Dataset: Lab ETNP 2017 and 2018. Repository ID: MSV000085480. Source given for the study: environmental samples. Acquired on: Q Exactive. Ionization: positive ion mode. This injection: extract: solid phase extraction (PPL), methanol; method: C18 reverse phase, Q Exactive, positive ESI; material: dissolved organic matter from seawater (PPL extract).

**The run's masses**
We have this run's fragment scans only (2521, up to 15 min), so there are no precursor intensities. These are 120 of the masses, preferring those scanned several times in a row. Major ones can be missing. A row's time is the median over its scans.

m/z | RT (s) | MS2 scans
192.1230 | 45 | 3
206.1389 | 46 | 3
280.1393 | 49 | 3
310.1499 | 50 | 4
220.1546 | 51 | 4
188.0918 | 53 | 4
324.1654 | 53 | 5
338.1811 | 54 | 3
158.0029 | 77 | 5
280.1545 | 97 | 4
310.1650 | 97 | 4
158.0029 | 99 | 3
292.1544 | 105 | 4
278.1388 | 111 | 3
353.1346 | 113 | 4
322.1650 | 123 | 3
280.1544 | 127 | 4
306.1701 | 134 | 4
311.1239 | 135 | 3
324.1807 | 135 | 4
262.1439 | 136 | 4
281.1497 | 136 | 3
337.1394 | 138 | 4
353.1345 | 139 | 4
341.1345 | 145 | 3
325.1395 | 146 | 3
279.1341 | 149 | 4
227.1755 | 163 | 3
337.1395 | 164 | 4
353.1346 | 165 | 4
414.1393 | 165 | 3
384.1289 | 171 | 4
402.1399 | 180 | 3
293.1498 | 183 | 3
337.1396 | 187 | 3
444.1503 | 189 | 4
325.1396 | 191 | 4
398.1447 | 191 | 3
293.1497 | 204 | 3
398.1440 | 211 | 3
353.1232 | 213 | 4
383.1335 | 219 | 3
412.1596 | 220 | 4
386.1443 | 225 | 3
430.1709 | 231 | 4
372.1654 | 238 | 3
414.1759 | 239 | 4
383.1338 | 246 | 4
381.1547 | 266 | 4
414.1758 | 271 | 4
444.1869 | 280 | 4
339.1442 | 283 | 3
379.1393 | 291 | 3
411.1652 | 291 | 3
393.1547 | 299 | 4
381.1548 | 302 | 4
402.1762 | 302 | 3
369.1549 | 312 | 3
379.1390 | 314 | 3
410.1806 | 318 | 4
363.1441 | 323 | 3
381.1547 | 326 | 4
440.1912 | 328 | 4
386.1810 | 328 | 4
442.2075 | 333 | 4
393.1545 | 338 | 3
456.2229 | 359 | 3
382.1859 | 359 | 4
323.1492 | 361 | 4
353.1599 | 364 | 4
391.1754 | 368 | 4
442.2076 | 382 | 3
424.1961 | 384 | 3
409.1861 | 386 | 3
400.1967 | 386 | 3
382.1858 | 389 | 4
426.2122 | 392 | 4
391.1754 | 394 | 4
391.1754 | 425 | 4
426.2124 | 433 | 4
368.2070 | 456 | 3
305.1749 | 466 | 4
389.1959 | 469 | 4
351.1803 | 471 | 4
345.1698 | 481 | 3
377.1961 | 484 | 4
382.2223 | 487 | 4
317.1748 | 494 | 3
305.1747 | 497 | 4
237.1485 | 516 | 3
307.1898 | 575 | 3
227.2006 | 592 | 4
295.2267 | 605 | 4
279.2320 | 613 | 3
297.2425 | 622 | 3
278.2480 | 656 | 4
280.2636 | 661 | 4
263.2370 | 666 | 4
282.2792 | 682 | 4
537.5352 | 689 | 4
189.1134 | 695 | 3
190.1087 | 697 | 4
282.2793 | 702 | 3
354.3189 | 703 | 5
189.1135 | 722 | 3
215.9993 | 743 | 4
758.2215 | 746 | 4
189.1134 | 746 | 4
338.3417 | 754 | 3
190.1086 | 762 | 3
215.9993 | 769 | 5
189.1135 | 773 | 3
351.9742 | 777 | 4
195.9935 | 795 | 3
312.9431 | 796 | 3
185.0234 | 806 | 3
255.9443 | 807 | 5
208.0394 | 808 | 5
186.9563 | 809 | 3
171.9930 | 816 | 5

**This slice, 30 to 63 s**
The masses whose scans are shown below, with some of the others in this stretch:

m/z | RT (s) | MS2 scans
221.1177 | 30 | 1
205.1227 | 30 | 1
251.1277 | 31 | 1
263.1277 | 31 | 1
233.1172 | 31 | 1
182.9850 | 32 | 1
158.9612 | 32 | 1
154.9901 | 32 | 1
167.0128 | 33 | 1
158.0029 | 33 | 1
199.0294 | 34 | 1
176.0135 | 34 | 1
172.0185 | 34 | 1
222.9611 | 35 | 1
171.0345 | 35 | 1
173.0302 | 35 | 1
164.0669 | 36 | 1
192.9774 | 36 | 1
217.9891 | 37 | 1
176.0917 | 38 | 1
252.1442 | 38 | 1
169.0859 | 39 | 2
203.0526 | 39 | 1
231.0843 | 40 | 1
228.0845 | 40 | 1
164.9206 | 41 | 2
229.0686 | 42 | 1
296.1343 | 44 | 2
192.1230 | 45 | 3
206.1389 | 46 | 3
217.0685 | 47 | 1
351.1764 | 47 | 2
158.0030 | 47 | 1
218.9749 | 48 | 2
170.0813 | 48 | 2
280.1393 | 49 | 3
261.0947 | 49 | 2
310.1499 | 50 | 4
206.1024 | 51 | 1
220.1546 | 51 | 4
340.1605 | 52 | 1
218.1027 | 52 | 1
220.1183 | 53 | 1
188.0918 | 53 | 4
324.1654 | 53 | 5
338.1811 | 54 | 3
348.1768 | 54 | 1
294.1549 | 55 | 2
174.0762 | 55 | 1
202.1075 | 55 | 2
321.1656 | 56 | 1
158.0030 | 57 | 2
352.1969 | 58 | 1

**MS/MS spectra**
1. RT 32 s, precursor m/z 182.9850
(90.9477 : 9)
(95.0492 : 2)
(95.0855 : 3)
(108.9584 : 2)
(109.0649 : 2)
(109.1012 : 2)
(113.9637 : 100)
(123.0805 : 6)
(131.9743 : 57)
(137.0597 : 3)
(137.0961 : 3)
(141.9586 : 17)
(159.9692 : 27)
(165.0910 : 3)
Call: Reads as inorganic or metal-containing ion. A better scan would help confirm this.

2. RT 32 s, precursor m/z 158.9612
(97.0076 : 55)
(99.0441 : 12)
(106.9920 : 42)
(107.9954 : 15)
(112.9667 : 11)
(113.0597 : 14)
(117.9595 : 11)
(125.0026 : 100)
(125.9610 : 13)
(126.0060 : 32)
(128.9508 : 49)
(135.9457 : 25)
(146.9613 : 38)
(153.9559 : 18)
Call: Probably not a sample metabolite as such: iron adduct ion, FeC3H5NO3+.

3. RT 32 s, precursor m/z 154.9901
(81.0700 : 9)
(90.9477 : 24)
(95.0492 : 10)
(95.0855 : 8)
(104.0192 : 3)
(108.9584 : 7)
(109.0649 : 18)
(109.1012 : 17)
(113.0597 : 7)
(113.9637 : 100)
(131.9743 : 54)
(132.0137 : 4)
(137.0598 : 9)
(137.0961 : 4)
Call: Probably not a sample metabolite as such: iron adduct ion, FeC4H7N2O+.

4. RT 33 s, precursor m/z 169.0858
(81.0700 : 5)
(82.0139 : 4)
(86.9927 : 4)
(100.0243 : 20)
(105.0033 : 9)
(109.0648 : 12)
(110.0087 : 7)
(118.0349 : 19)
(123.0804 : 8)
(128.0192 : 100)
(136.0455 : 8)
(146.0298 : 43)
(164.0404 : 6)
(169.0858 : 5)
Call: The ion is C9H13O3+. A better scan would help confirm this. Much of the strong signal is not assigned to this ion.

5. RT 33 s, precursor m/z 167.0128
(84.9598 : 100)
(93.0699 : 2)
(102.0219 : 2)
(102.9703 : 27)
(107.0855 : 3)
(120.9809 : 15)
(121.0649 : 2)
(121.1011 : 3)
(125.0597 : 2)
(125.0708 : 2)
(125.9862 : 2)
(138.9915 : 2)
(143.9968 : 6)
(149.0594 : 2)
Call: Reads as inorganic or metal-containing ion.

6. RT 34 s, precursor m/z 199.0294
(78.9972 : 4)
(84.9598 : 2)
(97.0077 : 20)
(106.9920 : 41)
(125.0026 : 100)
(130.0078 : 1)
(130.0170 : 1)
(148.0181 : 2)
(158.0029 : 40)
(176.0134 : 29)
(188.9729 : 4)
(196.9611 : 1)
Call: Probably not a sample metabolite as such: calcium adduct ion, CaC8H7N4+. A better scan would help confirm this.

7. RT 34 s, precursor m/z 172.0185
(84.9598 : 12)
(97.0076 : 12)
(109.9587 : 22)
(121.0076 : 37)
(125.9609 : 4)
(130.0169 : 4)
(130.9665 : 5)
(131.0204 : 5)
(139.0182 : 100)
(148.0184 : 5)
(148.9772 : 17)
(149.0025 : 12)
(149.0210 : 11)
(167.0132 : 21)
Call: Probably not a sample metabolite as such: calcium adduct ion, CaC7H6N3+.

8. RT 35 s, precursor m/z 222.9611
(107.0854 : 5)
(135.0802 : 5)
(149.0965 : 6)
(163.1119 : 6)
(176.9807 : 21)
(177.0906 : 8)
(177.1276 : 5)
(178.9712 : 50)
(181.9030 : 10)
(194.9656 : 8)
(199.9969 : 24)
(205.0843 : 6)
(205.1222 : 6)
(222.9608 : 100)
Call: Reads as inorganic or metal-containing ion. A better scan would help confirm this.

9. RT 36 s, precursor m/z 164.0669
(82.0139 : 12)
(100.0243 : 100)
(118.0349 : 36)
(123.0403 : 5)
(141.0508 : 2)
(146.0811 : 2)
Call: Probably not a sample metabolite as such: magnesium adduct ion, MgC6H10N3O+.

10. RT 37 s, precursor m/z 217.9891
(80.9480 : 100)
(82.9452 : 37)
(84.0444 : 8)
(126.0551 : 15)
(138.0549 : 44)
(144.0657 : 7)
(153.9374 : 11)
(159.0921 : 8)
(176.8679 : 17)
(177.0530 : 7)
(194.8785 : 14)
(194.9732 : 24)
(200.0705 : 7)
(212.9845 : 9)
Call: Reads as inorganic or metal-containing ion.

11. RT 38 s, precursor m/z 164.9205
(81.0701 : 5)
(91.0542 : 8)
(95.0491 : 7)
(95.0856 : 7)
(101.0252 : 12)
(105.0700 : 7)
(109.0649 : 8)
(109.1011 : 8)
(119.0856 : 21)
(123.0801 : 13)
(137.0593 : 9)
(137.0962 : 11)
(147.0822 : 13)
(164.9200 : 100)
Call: No annotation.

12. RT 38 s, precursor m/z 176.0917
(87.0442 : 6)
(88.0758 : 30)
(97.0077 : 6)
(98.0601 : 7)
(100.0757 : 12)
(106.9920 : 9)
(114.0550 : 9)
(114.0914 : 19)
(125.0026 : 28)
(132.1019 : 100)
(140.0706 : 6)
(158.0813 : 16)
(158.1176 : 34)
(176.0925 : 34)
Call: Likely formula C7H13NO4 ([M+H]+, ion C7H14NO4+).

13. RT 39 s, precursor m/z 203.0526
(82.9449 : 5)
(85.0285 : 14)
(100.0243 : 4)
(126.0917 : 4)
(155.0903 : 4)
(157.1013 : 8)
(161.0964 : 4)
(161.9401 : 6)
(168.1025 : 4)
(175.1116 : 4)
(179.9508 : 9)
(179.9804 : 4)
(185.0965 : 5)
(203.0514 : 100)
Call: Ion formula probably C6H12NaO6+.

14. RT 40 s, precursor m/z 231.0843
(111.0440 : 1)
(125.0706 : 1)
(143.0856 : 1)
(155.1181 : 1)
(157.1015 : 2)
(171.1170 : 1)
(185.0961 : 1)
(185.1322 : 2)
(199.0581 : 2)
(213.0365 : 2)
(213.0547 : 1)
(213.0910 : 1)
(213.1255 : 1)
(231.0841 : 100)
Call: The ion is C8H16NaO6+. A better scan would help confirm this.

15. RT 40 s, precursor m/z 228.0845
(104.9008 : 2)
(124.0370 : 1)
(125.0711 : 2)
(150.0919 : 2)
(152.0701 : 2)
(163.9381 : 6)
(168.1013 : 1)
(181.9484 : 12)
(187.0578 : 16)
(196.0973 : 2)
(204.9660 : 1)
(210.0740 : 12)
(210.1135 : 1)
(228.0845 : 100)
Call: Likely formula C8H15NO5 ([M+Na]+, ion C8H15NNaO5+). A better scan would help confirm this.

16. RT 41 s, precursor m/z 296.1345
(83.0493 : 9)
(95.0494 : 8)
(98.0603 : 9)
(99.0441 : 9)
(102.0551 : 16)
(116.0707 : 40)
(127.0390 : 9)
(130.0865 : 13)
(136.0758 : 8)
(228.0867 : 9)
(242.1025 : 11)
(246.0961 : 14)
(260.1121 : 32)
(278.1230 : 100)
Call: Likely formula C11H21NO8 ([M+H]+, ion C11H22NO8+).

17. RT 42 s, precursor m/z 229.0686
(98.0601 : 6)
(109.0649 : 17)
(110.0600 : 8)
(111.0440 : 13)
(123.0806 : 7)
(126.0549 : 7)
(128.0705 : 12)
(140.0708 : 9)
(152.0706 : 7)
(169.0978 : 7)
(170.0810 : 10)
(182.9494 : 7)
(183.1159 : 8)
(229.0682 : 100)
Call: Small ions: 152.0706 C8H10NO2+, 126.0549 C6H8NO2+, 111.0440 C6H7O2+, 110.0600 C6H8NO+, 98.0601 C5H8NO+.

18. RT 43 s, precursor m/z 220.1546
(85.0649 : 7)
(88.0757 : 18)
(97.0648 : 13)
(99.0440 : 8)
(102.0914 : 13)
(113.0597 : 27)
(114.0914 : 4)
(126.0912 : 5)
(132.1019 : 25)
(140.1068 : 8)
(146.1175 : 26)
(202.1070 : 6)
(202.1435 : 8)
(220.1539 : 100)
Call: The ion is C10H22NO4+.

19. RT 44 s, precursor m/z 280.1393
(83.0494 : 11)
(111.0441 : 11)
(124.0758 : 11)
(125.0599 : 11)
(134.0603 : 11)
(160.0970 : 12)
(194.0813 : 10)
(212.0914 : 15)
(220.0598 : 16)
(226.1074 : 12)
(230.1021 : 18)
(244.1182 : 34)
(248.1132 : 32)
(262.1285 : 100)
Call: Likely formula C11H21NO7 ([M+H]+, ion C11H22NO7+).

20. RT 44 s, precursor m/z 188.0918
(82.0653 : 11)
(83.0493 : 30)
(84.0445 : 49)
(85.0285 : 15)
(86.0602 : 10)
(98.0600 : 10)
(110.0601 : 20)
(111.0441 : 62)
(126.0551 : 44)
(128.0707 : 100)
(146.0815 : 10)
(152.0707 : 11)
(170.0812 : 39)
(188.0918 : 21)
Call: The ion is C8H14NO4+. Class: Organooxygen compounds.

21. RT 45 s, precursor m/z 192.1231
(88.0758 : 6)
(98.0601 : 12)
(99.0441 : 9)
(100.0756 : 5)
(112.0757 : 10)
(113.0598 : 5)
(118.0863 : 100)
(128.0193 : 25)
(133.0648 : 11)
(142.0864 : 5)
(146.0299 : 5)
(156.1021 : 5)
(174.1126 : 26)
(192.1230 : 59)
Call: Likely formula C8H17NO4 ([M+H]+, ion C8H18NO4+).

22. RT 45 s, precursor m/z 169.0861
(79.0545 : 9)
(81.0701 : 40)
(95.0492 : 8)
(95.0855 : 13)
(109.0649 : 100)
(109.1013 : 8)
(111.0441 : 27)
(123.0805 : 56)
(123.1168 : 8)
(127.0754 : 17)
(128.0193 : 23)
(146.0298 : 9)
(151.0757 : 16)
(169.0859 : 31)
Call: The ion is C9H13O3+.

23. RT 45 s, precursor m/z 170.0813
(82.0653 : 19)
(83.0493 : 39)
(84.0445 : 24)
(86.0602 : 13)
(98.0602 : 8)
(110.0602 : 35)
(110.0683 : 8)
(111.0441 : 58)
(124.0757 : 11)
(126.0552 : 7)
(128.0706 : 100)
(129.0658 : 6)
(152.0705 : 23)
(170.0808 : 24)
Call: The ion is C8H12NO3+. Possibly formed in the source.

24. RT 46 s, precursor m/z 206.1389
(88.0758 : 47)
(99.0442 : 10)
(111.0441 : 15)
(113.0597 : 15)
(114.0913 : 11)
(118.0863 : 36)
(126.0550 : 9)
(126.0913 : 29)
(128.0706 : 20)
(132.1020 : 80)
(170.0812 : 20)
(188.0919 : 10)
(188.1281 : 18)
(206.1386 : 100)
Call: The ion is C9H20NO4+.

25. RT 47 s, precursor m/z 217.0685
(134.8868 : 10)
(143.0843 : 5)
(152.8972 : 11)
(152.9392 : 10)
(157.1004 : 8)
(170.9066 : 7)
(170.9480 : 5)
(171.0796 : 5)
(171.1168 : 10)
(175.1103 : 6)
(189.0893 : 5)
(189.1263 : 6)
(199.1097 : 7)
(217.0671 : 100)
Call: Ion formula probably C7H14NaO6+. A better scan would help confirm this.

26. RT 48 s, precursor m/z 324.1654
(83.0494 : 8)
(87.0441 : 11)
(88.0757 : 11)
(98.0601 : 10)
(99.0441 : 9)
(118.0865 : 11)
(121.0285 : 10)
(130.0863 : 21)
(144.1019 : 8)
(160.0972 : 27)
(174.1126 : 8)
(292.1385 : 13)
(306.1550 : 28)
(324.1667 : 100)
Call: The ion is C13H26NO8+.

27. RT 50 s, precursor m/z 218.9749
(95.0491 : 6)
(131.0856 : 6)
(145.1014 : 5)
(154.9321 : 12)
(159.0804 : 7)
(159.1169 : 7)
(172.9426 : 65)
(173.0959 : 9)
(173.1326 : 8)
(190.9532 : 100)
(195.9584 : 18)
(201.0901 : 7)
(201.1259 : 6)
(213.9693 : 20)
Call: Reads as inorganic or metal-containing ion.

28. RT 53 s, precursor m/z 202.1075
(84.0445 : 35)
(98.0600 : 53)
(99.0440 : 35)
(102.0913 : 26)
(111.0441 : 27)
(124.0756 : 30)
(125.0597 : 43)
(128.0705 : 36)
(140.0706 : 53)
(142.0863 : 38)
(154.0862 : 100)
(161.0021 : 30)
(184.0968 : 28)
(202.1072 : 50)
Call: The ion is C9H16NO4+.

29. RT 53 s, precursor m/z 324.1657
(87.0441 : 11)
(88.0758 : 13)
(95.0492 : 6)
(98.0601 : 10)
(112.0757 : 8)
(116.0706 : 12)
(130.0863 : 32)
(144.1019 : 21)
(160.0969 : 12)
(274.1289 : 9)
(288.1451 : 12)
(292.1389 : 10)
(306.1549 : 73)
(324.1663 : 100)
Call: Likely formula C13H25NO8 ([M+H]+, ion C13H26NO8+).

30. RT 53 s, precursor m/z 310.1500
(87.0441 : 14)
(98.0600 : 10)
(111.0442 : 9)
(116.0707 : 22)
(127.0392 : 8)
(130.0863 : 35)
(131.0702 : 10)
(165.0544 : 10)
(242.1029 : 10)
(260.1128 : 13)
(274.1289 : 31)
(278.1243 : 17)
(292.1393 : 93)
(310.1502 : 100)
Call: Likely formula C12H23NO8 ([M+H]+, ion C12H24NO8+).

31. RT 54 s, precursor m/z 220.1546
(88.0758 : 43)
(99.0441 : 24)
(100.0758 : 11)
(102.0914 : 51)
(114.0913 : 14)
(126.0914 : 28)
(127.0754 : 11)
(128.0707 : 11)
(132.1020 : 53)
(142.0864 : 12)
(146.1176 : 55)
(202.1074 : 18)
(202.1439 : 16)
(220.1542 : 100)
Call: The ion is C10H22NO4+.

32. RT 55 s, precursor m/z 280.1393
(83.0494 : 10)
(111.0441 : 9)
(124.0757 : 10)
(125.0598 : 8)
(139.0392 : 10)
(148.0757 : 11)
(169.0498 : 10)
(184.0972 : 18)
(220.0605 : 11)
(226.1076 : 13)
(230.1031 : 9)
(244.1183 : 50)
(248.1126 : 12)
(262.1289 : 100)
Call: Likely formula C11H21NO7 ([M+H]+, ion C11H22NO7+).
Candidates for C11H21NO7 [M+H]+, with the chance of each:
  CC(=O)NC1C(O)CC(C)(O)OC1C(O)C(O)CO (0.06)
  COC(=O)C1(O)CC(O)C(C)C(C(O)C(O)CN)O1 (0.04)
  not listed (0.90)

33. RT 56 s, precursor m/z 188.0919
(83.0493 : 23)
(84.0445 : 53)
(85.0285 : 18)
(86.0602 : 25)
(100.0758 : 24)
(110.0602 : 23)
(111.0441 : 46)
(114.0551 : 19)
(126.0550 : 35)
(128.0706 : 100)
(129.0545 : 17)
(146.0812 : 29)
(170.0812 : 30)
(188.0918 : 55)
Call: The ion is C8H14NO4+. Class: Organooxygen compounds.

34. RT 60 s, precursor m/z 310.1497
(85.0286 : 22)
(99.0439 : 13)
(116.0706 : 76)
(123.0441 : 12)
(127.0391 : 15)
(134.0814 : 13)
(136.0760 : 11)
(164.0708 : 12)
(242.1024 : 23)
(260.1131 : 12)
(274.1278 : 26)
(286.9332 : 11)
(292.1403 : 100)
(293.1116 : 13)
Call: Likely formula C12H23NO8 ([M+H]+, ion C12H24NO8+).

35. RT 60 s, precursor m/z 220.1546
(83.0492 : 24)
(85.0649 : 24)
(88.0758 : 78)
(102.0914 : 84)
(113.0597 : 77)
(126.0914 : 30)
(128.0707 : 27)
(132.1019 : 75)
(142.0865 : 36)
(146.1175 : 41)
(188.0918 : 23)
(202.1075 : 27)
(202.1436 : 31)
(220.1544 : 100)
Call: The ion is C10H22NO4+.

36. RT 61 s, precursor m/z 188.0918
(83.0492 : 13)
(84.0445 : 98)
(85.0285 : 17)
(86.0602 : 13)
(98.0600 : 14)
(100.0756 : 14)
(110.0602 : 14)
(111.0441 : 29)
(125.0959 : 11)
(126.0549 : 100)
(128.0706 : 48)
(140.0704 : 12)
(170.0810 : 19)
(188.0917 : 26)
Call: The ion is C8H14NO4+. Class: Organooxygen compounds.

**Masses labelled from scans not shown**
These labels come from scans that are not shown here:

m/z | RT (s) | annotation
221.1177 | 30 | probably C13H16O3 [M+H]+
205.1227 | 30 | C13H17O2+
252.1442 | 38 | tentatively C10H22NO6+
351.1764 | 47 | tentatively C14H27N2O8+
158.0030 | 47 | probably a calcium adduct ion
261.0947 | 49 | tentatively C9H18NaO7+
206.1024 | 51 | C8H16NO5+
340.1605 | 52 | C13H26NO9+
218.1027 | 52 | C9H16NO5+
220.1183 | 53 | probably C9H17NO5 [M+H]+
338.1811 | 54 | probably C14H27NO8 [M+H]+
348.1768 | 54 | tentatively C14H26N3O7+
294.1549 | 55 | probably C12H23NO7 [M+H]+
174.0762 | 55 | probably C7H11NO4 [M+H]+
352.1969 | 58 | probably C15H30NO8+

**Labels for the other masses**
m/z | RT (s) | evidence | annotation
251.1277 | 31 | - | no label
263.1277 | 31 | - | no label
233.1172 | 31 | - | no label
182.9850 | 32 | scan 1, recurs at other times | probably an inorganic or metal-containing ion (perhaps background, or a peak's tail)
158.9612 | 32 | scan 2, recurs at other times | probably an iron adduct ion (perhaps background, or a peak's tail)
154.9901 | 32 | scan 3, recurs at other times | probably an iron adduct ion (perhaps background, or a peak's tail)
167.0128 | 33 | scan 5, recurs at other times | probably an inorganic or metal-containing ion (perhaps background, or a peak's tail)
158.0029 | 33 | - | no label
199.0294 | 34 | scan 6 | probably a calcium adduct ion
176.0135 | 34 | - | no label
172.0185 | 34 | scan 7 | probably a calcium adduct ion
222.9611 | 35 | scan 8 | probably an inorganic or metal-containing ion
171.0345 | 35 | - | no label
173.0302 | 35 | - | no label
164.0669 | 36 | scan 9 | probably a magnesium adduct ion
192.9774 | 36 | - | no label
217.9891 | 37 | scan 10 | probably an inorganic or metal-containing ion
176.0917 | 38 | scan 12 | probably C7H13NO4 [M+H]+
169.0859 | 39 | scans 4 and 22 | probably C9H13O3+ (the spectrum may be mixed)
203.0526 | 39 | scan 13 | tentatively C6H12NaO6+
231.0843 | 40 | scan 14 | probably C8H16NaO6+
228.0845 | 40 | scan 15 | probably C8H15NO5 [M+Na]+
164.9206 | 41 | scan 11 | no label
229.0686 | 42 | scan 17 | no label
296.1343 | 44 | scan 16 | probably C11H21NO8 [M+H]+
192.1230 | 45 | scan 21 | probably C8H17NO4 [M+H]+
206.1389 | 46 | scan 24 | C9H20NO4+
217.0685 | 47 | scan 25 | tentatively C7H14NaO6+
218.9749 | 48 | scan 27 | probably an inorganic or metal-containing ion
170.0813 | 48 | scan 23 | C8H12NO3+
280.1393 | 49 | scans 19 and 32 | probably C11H21NO7 [M+H]+
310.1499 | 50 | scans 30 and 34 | probably C12H23NO8 [M+H]+
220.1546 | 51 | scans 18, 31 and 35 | C10H22NO4+
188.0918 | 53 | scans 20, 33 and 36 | C8H14NO4+
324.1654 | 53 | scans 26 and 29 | probably C13H25NO8 [M+H]+
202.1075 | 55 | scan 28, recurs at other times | C9H16NO4+ (perhaps background, or a peak's tail)
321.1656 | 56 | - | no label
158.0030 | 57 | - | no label